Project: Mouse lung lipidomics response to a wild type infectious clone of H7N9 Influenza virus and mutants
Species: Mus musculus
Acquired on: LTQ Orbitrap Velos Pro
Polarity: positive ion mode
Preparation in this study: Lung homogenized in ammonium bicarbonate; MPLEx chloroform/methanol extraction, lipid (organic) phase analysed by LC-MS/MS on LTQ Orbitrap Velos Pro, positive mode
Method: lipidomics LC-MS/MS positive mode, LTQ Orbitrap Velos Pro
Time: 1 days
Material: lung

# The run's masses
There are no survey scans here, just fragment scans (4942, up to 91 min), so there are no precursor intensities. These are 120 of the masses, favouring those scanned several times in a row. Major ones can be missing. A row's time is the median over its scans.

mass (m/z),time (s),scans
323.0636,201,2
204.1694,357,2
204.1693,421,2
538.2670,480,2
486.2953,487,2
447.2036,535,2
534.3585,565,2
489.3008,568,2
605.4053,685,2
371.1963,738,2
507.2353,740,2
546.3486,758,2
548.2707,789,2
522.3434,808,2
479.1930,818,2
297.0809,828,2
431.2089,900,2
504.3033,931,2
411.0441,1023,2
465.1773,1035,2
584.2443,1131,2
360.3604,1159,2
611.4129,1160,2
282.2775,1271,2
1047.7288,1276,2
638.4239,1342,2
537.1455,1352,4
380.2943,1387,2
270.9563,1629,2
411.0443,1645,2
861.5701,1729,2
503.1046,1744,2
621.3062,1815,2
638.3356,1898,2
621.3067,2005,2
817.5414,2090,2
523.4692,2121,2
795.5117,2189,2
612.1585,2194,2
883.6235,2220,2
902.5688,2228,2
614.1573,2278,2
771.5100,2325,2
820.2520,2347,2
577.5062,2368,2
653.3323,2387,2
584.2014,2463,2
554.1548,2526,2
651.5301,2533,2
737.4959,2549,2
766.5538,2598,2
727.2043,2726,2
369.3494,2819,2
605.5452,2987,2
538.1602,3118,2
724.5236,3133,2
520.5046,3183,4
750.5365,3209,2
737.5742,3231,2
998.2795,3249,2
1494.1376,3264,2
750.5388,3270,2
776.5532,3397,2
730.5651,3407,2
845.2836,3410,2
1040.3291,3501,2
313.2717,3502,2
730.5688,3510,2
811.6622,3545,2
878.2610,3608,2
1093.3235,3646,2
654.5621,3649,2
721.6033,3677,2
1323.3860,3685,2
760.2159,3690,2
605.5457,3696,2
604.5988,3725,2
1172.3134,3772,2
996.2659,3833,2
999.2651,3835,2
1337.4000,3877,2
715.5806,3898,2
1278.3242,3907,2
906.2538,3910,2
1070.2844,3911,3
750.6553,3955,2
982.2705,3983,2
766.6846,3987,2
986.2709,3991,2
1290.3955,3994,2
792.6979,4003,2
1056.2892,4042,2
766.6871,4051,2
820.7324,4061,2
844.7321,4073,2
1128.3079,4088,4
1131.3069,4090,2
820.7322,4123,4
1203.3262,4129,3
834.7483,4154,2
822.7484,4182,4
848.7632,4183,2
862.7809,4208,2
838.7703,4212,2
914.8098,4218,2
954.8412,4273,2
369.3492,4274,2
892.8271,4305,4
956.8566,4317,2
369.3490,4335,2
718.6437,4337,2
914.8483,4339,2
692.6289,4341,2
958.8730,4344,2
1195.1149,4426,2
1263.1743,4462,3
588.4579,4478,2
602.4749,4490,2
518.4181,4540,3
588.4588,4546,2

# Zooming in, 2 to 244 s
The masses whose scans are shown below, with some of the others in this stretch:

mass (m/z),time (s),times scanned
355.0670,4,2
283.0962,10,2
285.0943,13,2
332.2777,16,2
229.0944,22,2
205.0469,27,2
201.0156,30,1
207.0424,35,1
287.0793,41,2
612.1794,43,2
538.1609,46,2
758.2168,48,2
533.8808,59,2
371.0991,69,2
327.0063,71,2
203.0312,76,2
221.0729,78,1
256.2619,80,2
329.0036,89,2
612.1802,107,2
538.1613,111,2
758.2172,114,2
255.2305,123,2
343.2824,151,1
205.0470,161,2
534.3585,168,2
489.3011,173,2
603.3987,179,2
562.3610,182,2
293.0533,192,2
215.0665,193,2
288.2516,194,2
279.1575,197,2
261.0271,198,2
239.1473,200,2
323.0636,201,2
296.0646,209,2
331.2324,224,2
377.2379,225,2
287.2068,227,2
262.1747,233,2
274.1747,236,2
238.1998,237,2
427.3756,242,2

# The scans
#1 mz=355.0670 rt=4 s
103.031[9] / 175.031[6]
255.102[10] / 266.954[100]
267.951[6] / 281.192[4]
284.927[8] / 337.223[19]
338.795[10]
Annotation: Reads as siloxane background ion. This scan alone may not settle the call.

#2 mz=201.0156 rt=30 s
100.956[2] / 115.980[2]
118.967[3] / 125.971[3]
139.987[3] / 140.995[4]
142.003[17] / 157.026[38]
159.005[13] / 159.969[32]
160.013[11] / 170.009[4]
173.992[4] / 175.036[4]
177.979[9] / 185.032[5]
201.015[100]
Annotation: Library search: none. No confident formula. Precursor loses C2H2O to 159.005, CO2 to 157.026, C2H4O2 to 140.995.

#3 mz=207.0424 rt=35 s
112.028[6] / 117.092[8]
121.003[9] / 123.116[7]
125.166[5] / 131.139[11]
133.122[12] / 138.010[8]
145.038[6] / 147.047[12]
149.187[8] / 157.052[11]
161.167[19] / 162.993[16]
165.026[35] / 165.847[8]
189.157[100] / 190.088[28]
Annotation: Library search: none. No confident formula.

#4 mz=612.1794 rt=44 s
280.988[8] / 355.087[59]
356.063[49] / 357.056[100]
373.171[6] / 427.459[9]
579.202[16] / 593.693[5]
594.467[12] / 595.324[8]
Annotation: Reads as siloxane background ion. This scan alone may not settle the call.

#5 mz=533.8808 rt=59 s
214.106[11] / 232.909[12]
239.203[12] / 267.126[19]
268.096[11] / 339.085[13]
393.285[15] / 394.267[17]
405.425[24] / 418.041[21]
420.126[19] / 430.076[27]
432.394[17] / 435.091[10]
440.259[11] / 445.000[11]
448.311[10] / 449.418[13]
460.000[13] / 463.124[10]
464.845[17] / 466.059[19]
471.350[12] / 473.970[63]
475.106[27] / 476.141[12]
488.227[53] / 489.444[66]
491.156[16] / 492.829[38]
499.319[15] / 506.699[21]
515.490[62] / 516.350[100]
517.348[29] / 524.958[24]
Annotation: Reads as inorganic or metal-containing ion. This scan alone may not settle the call.

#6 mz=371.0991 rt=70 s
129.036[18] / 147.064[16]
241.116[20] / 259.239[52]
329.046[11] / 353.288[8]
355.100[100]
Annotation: Reads as siloxane background ion. This scan alone may not settle the call.

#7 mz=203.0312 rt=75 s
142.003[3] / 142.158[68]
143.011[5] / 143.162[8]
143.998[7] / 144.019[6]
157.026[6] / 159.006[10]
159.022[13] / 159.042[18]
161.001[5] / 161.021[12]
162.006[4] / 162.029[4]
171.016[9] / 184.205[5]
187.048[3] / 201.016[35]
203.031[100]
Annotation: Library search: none. No confident formula. Precursor loses C2H2O to 161.021, CO2 to 159.042.

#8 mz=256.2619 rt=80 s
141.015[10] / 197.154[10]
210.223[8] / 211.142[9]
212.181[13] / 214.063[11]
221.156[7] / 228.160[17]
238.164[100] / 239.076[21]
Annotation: Ion formula probably C16H34NO+. This scan alone may not settle the call. Much of the strong signal is not assigned to this ion.

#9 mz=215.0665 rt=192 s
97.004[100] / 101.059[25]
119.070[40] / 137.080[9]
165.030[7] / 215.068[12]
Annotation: Ion formula probably C6H16O6P+. Class: Organic phosphonic acids and derivatives.
Peak assignments:
215.068: C6H16O6P+ (precursor)
165.030: C5H10O4P+
119.070: C5H11O3+ loss of CH5O3P
101.059: C5H9O2+
97.004: CH6O3P+

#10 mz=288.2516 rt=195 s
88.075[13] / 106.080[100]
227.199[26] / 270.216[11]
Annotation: Ion formula probably C16H34NO3+. Much of the strong signal is not assigned to this ion.

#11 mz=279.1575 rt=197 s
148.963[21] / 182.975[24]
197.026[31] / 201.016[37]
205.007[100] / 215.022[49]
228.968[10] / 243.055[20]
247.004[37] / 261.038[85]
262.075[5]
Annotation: Ion formula C16H23O4+; adduct and structure open. This scan alone may not settle the call. Much of the strong signal is not assigned to this ion.

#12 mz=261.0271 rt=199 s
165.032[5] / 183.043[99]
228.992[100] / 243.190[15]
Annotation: Reads as metal adduct ion. This scan alone may not settle the call.

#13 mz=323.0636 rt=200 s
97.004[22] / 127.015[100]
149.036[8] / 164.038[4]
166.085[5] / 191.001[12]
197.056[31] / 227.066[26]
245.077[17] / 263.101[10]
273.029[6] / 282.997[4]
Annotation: Ion formula probably C8H21O9P2+.
Peak assignments:
273.029: C7H15O7P2+
227.066: C7H16O6P+ loss of CH5O3P
197.056: C6H14O5P+
191.001: C6H9O3P2+
149.036: C5H10O3P+
127.015: C2H8O4P+
97.004: CH6O3P+

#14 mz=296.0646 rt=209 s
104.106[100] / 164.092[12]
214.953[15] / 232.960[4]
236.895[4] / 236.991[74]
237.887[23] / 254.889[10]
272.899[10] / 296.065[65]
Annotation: Tentatively Glycero-3-phosphocholine, C[N+](C)(C)CCOP(=O)([O-])OCC(O)CO (C8H20NO6P, [M+K]+).
Structure candidates for C8H20NO6P [M+K]+, most likely first:
Glycero-3-phosphocholine, C[N+](C)(C)CCOP(=O)([O-])OCC(O)CO (68%)
none of these (32%)
Peak assignments:
296.065: C8H20KNO6P+ (precursor)
236.991: C5H11KO6P+ loss of C3H9N
104.106: C5H14NO+

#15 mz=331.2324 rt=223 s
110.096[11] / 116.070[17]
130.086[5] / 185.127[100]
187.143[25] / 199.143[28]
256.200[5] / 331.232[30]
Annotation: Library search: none. Tentative formulas, best first: C15H31N4O4+ 0.20. By mass alone: 116.070 C5H10NO2+, 110.096 C7H12N+.

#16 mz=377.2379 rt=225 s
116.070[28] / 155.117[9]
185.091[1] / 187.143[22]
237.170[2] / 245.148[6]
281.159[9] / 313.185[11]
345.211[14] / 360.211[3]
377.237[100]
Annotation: Tentatively COC(=O)NCCCNCCCCN(CCCNC(=O)OC)C(=O)OC (C16H32N4O6, [M+H]+).
Structure candidates for C16H32N4O6 [M+H]+, most likely first:
COC(=O)NCCCNCCCCN(CCCNC(=O)OC)C(=O)OC (70%)
none of these (30%)
Peak assignments:
377.237: C16H33N4O6+ (precursor)
360.211: C16H30N3O6+ loss of NH3
345.211: C15H29N4O5+ loss of CH4O
313.185: C14H25N4O4+
281.159: C13H21N4O3+
245.148: C11H21N2O4+
237.170: C11H25O5+
187.143: C9H19N2O2+
185.091: C8H13N2O3+
155.117: C8H15N2O+
116.070: C5H10NO2+

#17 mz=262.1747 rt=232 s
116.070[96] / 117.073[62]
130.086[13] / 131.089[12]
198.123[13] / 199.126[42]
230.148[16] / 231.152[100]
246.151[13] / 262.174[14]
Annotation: Ion formula probably C11H24N3O4+. This scan alone may not settle the call. Much of the strong signal is not assigned to this ion.

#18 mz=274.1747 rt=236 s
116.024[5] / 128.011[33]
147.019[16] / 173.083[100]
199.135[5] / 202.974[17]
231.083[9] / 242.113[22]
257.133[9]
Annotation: Ion formula probably C12H24N3O4+. This scan alone may not settle the call.
Peak assignments:
173.083: C11H11NO+•

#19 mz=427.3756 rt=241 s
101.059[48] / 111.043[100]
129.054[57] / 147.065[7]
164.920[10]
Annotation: Ion C26H51O4+, likely [M+H]+ of C26H50O4; structure open.
Structure candidates for C26H50O4 [M+H]+, most likely first:
bis(8-methylnonyl) hexanedioate, CC(C)CCCCCCCOC(=O)CCCCC(=O)OCCCCCCCC(C)C (21%)
didecyl hexanedioate, CCCCCCCCCCOC(=O)CCCCC(=O)OCCCCCCCCCC (8%)
bis(5-methyl-2-propan-2-ylhexyl) hexanedioate, CC(C)CCC(COC(=O)CCCCC(=O)OCC(CCC(C)C)C(C)C)C(C)C (3%)
none of these (68%)
Peak assignments:
147.065: C6H11O4+
129.054: C6H9O3+
111.043: C6H7O2+
101.059: C5H9O2+

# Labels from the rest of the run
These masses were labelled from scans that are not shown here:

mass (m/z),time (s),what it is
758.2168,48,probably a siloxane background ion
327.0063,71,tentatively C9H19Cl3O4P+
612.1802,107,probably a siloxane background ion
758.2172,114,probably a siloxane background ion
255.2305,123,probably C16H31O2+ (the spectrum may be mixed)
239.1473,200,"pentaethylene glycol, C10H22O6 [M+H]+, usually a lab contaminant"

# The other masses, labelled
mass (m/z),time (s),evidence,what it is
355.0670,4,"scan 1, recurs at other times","probably a siloxane background ion (perhaps background, or a peak's tail)"
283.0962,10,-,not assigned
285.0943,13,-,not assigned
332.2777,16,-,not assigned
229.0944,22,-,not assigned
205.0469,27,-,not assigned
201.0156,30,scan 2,not assigned
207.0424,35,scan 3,not assigned
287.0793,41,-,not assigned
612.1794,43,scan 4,probably a siloxane background ion
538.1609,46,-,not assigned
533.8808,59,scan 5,probably an inorganic or metal-containing ion
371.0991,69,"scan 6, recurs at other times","probably a siloxane background ion (perhaps background, or a peak's tail)"
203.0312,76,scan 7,not assigned
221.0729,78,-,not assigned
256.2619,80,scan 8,tentatively C16H34NO+ (the spectrum may be mixed)
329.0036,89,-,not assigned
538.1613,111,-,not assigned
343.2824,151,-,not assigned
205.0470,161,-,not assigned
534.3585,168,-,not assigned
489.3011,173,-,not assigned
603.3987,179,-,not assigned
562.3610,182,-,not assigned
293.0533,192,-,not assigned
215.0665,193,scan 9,tentatively C6H16O6P+
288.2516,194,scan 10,tentatively C16H34NO3+ (the spectrum may be mixed)
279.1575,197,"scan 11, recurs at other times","probably C16H23O4+ (the spectrum may be mixed) (perhaps background, or a peak's tail)"
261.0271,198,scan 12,probably a metal adduct ion
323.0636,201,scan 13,tentatively C8H21O9P2+
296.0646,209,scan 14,"tentatively Glycero-3-phosphocholine, C8H20NO6P [M+K]+"
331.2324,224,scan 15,not assigned
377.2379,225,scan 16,"tentatively COC(=O)NCCCNCCCCN(CCCNC(=O)OC)C(=O)OC, C16H32N4O6 [M+H]+"
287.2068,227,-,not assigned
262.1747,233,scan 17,tentatively C11H24N3O4+ (the spectrum may be mixed)
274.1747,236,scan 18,tentatively C12H24N3O4+
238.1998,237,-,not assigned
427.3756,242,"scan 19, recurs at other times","probably C26H50O4 [M+H]+ (perhaps background, or a peak's tail)"